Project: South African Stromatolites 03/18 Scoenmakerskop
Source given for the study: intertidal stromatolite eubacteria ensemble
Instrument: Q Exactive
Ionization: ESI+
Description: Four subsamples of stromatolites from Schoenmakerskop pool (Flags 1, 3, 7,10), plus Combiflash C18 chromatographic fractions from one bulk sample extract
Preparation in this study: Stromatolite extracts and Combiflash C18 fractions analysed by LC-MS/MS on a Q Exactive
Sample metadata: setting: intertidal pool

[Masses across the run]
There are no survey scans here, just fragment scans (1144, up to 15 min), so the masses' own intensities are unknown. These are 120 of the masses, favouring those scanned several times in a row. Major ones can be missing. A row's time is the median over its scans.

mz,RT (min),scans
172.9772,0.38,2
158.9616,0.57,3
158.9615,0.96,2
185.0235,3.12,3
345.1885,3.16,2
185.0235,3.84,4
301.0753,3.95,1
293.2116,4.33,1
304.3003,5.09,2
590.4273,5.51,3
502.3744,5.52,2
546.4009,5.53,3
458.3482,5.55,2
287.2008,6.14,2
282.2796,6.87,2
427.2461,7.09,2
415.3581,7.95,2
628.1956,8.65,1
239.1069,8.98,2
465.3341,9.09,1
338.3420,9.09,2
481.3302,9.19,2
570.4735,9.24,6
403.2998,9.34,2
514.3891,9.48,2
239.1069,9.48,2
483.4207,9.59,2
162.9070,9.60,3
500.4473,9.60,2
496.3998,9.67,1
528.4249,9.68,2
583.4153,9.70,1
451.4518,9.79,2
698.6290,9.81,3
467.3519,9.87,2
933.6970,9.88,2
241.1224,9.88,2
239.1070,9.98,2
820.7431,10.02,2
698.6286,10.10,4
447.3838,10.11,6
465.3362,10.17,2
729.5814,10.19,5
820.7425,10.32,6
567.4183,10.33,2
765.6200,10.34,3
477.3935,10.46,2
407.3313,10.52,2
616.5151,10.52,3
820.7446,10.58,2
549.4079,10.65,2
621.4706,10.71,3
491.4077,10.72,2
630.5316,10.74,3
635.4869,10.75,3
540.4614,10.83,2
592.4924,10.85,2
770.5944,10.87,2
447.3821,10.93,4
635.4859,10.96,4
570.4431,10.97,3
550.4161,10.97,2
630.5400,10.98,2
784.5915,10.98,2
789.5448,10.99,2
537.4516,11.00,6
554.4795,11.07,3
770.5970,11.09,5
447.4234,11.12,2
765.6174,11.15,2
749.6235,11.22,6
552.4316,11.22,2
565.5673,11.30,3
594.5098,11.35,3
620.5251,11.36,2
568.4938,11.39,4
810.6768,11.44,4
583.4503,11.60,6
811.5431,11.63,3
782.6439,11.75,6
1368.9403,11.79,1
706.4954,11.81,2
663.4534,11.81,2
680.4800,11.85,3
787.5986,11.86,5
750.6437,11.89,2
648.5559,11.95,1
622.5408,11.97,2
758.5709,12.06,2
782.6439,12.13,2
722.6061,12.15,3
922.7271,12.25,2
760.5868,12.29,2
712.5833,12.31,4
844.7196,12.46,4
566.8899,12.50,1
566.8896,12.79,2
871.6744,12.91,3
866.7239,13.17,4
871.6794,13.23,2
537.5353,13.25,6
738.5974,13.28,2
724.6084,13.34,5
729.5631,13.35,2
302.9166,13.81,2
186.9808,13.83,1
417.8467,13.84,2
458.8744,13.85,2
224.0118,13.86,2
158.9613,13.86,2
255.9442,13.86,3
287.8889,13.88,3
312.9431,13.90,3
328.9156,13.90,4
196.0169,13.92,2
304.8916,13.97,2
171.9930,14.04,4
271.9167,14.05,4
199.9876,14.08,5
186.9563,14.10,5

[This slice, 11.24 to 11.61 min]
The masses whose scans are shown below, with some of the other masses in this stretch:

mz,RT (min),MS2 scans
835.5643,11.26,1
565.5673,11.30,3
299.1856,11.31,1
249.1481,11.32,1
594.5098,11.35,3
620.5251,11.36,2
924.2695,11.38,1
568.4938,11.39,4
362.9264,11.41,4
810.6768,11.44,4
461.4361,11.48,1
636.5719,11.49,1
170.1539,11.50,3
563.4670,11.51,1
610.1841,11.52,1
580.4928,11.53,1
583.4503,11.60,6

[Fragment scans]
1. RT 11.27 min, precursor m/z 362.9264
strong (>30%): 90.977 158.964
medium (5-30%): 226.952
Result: Reads as salt cluster ion.

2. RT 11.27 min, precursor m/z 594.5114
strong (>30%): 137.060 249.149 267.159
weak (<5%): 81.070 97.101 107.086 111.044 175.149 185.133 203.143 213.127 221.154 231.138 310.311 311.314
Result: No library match. Candidate ion formulas, none certain: C36H68NO5+ 0.46.

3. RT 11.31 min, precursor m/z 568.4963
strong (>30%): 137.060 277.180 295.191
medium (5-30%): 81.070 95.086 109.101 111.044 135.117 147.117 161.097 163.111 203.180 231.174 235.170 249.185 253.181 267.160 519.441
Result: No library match. No confident formula. By mass alone: 147.117 C11H15+, 135.117 C10H15+, 111.044 C6H7O2+, 109.101 C8H13+, 95.086 C7H11+, 81.070 C6H9+.

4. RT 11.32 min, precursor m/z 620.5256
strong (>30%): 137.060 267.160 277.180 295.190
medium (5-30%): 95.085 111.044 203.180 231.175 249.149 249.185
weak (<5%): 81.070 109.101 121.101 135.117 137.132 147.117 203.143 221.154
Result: Best ion formula, uncertain: C38H70NO5+.
Peak assignments:
- m/z 81.070 C6H9+
- m/z 95.085 C7H11+
- m/z 109.101 C8H13+
- m/z 111.044 C6H7O2+
- m/z 137.060 C8H9O2+
- m/z 203.143 C14H19O+
- m/z 203.180 C15H23+
- m/z 231.175 C16H23O+
- m/z 249.149 C15H21O3+
- m/z 249.185 C16H25O2+
- m/z 267.160 C15H23O4+
- m/z 277.180 C17H25O3+
- m/z 295.190 C17H27O4+

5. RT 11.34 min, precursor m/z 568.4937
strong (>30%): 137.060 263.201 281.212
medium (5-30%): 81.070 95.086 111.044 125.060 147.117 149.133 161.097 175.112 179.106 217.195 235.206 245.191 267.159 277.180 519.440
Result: Best ion formula, uncertain: C34H66NO5+.
Peak assignments:
- m/z 81.070 C6H9+
- m/z 95.086 C7H11+
- m/z 111.044 C6H7O2+
- m/z 125.060 C7H9O2+
- m/z 137.060 C8H9O2+
- m/z 147.117 C11H15+
- m/z 149.133 C11H17+
- m/z 161.097 C11H13O+
- m/z 175.112 C12H15O+
- m/z 179.106 C11H15O2+
- m/z 217.195 C16H25+
- m/z 235.206 C16H27O+
- m/z 245.191 C17H25O+
- m/z 263.201 C17H27O2+
- m/z 267.159 C15H23O4+
- m/z 277.180 C17H25O3+
- m/z 281.212 C17H29O3+
- m/z 519.440 C33H59O4+

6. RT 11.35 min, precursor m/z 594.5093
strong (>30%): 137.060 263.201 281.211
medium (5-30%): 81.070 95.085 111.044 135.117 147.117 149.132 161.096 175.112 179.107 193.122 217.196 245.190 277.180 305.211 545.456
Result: Best ion formula, uncertain: C36H68NO5+.
Peak assignments:
- m/z 81.070 C6H9+
- m/z 95.085 C7H11+
- m/z 111.044 C6H7O2+
- m/z 135.117 C10H15+
- m/z 137.060 C8H9O2+
- m/z 147.117 C11H15+
- m/z 149.132 C11H17+
- m/z 161.096 C11H13O+
- m/z 175.112 C12H15O+
- m/z 179.107 C11H15O2+
- m/z 193.122 C12H17O2+
- m/z 217.196 C16H25+
- m/z 245.190 C17H25O+
- m/z 263.201 C17H27O2+
- m/z 277.180 C17H25O3+
- m/z 281.211 C17H29O3+
- m/z 305.211 C19H29O3+
- m/z 545.456 C35H61O4+

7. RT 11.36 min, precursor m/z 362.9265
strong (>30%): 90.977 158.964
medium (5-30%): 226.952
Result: Reads as salt cluster ion.

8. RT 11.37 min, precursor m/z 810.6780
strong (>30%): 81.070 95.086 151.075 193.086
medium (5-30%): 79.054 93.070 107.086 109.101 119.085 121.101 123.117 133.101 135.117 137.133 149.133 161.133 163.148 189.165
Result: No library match. No confident formula. By mass alone: 163.148 C12H19+, 161.133 C12H17+, 149.133 C11H17+, 137.133 C10H17+, 135.117 C10H15+, 133.101 C10H13+, 123.117 C9H15+, 121.101 C9H13+, 119.085 C9H11+, 109.101 C8H13+, 107.086 C8H11+, 95.086 C7H11+, 93.070 C7H9+, 81.070 C6H9+, 79.054 C6H7+.

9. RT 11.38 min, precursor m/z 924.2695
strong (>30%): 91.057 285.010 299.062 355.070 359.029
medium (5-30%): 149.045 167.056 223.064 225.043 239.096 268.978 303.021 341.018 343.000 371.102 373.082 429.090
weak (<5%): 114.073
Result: Reads as siloxane background ion.

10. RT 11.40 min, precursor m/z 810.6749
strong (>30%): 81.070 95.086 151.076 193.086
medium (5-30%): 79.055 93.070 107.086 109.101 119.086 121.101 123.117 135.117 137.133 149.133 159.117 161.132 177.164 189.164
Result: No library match. No confident formula. By mass alone: 161.132 C12H17+, 159.117 C12H15+, 149.133 C11H17+, 137.133 C10H17+, 135.117 C10H15+, 123.117 C9H15+, 121.101 C9H13+, 119.086 C9H11+, 109.101 C8H13+, 107.086 C8H11+, 95.086 C7H11+, 93.070 C7H9+, 81.070 C6H9+, 79.055 C6H7+.

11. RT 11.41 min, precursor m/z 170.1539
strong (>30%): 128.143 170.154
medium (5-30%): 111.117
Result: C10H20NO+; most likely C10H19NO as [M+H]+. No structure assigned.
Peak assignments:
- m/z 111.117 C8H15+ loss of C2H5NO
- m/z 128.143 C8H18N+ loss of C2H2O
- m/z 170.154 precursor

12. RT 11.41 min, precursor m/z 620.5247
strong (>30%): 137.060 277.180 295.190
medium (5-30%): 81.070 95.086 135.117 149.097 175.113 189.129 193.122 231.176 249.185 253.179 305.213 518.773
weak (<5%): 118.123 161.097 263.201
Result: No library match. Candidate ion formulas, none certain: C38H70NO5+ 0.84. If right, neutral C38H66O5, [M+NH4]+. Under C38H70NO5+: fragments: 295.190 C17H27O4+, 277.180 C17H25O3+, 263.201 C17H27O2+, 249.185 C16H25O2+, 193.122 C12H17O2+, 149.097 C10H13O+, 137.060 C8H9O2+, 135.117 C10H15+, 95.086 C7H11+, 81.070 C6H9+.

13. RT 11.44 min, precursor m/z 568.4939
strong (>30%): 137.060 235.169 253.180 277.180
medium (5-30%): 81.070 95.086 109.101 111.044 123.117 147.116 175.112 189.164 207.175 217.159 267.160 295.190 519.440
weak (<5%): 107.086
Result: Composition C34H66NO5+; not identified further. Likely class: Carboxylic acids and derivatives. A better scan would help confirm this.
Peak assignments:
- m/z 81.070 C6H9+
- m/z 95.086 C7H11+
- m/z 107.086 C8H11+
- m/z 109.101 C8H13+
- m/z 111.044 C6H7O2+
- m/z 123.117 C9H15+
- m/z 137.060 C8H9O2+
- m/z 147.116 C11H15+
- m/z 175.112 C12H15O+
- m/z 189.164 C14H21+
- m/z 207.175 C14H23O+
- m/z 217.159 C15H21O+
- m/z 235.169 C15H23O2+
- m/z 253.180 C15H25O3+
- m/z 267.160 C15H23O4+
- m/z 277.180 C17H25O3+
- m/z 295.190 C17H27O4+
- m/z 519.440 C33H59O4+

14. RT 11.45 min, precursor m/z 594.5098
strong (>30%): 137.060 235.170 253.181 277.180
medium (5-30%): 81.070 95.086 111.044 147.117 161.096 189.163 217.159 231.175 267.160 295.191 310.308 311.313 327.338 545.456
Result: Best ion formula, uncertain: C36H68NO5+.
Peak assignments:
- m/z 81.070 C6H9+
- m/z 95.086 C7H11+
- m/z 111.044 C6H7O2+
- m/z 137.060 C8H9O2+
- m/z 147.117 C11H15+
- m/z 161.096 C11H13O+
- m/z 189.163 C14H21+
- m/z 217.159 C15H21O+
- m/z 231.175 C16H23O+
- m/z 235.170 C15H23O2+
- m/z 253.181 C15H25O3+
- m/z 267.160 C15H23O4+
- m/z 277.180 C17H25O3+
- m/z 295.191 C17H27O4+
- m/z 545.456 C35H61O4+

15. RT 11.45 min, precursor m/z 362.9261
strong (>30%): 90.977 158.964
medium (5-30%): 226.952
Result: Reads as salt cluster ion.

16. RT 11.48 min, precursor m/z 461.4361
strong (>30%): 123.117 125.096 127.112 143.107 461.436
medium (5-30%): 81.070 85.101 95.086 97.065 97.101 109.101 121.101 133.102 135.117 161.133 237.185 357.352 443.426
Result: Best ion formula, uncertain: C31H57O2+.
Peak assignments:
- m/z 81.070 C6H9+
- m/z 85.101 C6H13+
- m/z 95.086 C7H11+
- m/z 97.065 C6H9O+
- m/z 97.101 C7H13+
- m/z 109.101 C8H13+
- m/z 121.101 C9H13+
- m/z 123.117 C9H15+
- m/z 125.096 C8H13O+
- m/z 127.112 C8H15O+
- m/z 133.102 C10H13+
- m/z 135.117 C10H15+
- m/z 143.107 C8H15O2+
- m/z 161.133 C12H17+
- m/z 237.185 C15H25O2+
- m/z 357.352 C26H45+
- m/z 443.426 C31H55O+ loss of H2O
- m/z 461.436 precursor

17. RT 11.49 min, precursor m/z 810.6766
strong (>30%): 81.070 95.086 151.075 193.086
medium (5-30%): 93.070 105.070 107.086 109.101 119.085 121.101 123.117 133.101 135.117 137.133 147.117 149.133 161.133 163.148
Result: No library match. No confident formula. By mass alone: 163.148 C12H19+, 161.133 C12H17+, 149.133 C11H17+, 147.117 C11H15+, 137.133 C10H17+, 135.117 C10H15+, 133.101 C10H13+, 123.117 C9H15+, 121.101 C9H13+, 119.085 C9H11+, 109.101 C8H13+, 107.086 C8H11+, 105.070 C8H9+, 95.086 C7H11+, 93.070 C7H9+, 81.070 C6H9+.

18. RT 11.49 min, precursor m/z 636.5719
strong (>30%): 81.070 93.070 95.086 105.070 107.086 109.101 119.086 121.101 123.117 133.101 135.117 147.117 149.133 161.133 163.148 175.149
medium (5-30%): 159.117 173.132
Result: C43H74NO2+; most likely C43H70O2 as [M+NH4]+. No structure assigned.
Peak assignments:
- m/z 81.070 C6H9+
- m/z 93.070 C7H9+
- m/z 95.086 C7H11+
- m/z 105.070 C8H9+
- m/z 107.086 C8H11+
- m/z 109.101 C8H13+
- m/z 119.086 C9H11+
- m/z 121.101 C9H13+
- m/z 123.117 C9H15+
- m/z 133.101 C10H13+
- m/z 135.117 C10H15+
- m/z 147.117 C11H15+
- m/z 149.133 C11H17+
- m/z 159.117 C12H15+
- m/z 161.133 C12H17+
- m/z 163.148 C12H19+
- m/z 173.132 C13H17+
- m/z 175.149 C13H19+

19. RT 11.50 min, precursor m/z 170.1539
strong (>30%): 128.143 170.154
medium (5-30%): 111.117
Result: C10H20NO+; most likely C10H19NO as [M+H]+. No structure assigned.
Peak assignments:
- m/z 111.117 C8H15+ loss of C2H5NO
- m/z 128.143 C8H18N+ loss of C2H2O
- m/z 170.154 precursor

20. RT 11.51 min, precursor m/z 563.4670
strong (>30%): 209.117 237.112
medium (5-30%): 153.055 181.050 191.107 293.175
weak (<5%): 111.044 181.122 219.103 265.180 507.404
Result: Composition C35H63O5+; not identified further.
Peak assignments:
- m/z 111.044 C6H7O2+
- m/z 153.055 C8H9O3+
- m/z 181.050 C9H9O4+
- m/z 181.122 C11H17O2+
- m/z 191.107 C12H15O2+
- m/z 209.117 C12H17O3+
- m/z 237.112 C13H17O4+
- m/z 293.175 C17H25O4+
- m/z 507.404 C31H55O5+ loss of C4H8

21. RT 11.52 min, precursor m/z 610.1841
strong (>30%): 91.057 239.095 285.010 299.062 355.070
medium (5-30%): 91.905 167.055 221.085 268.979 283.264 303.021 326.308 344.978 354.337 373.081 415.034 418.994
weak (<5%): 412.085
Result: Reads as siloxane background ion.

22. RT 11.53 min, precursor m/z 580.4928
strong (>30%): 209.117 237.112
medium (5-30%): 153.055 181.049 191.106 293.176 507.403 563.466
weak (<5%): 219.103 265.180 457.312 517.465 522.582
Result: C35H66NO5+; most likely C35H62O5 as [M+NH4]+. No structure assigned.
Peak assignments:
- m/z 153.055 C8H9O3+
- m/z 181.049 C9H9O4+
- m/z 191.106 C12H15O2+
- m/z 209.117 C12H17O3+
- m/z 237.112 C13H17O4+
- m/z 265.180 C16H25O3+
- m/z 293.176 C17H25O4+
- m/z 563.466 C35H63O5+ loss of NH3

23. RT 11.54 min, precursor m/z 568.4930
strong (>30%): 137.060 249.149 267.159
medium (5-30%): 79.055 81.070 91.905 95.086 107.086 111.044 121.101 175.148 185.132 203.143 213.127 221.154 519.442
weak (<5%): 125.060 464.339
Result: Best ion formula, uncertain: C34H66NO5+. Likely class: Carboxylic acids and derivatives. A better scan would help confirm this.
Peak assignments:
- m/z 79.055 C6H7+
- m/z 81.070 C6H9+
- m/z 95.086 C7H11+
- m/z 107.086 C8H11+
- m/z 111.044 C6H7O2+
- m/z 121.101 C9H13+
- m/z 125.060 C7H9O2+
- m/z 137.060 C8H9O2+
- m/z 175.148 C13H19+
- m/z 185.132 C14H17+
- m/z 203.143 C14H19O+
- m/z 213.127 C15H17O+
- m/z 221.154 C14H21O2+
- m/z 249.149 C15H21O3+
- m/z 267.159 C15H23O4+
- m/z 519.442 C33H59O4+

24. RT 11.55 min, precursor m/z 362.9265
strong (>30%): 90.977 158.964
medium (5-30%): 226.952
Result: Reads as salt cluster ion.

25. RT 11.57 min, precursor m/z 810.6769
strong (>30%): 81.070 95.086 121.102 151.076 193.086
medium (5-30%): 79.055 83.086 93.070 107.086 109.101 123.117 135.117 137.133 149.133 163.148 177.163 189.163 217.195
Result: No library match. No confident formula. By mass alone: 163.148 C12H19+, 151.076 C9H11O2+, 149.133 C11H17+, 137.133 C10H17+, 135.117 C10H15+, 123.117 C9H15+, 121.102 C9H13+, 109.101 C8H13+, 107.086 C8H11+, 95.086 C7H11+, 93.070 C7H9+, 83.086 C6H11+, 81.070 C6H9+, 79.055 C6H7+.

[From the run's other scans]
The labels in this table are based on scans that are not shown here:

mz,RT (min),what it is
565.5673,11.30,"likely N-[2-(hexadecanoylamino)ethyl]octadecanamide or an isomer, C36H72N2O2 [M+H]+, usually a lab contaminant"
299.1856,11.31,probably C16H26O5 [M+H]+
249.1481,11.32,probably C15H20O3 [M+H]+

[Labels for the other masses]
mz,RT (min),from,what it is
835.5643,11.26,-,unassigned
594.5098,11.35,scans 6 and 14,tentatively C36H68NO5+
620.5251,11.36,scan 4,tentatively C38H70NO5+
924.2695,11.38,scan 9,probably a siloxane background ion
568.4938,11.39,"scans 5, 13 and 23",tentatively C34H66NO5+
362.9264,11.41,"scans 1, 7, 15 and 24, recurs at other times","probably a salt cluster ion (perhaps background, or a peak's tail)"
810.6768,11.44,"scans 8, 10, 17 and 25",unassigned
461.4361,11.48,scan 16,tentatively C31H57O2+
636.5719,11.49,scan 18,probably C43H70O2 [M+NH4]+
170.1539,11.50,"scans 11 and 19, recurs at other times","probably C10H19NO [M+H]+ (perhaps background, or a peak's tail)"
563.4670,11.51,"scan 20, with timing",probably [M+H]+ of the molecule that gives 580.4928 (C35H62O5)
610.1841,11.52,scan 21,probably a siloxane background ion
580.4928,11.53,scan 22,probably C35H62O5 [M+NH4]+
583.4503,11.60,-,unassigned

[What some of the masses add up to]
- At 11.53 min, 2 masses probably come from one molecule, C35H62O5: 580.4928 [M+NH4]+ and 563.4670 [M+H]+.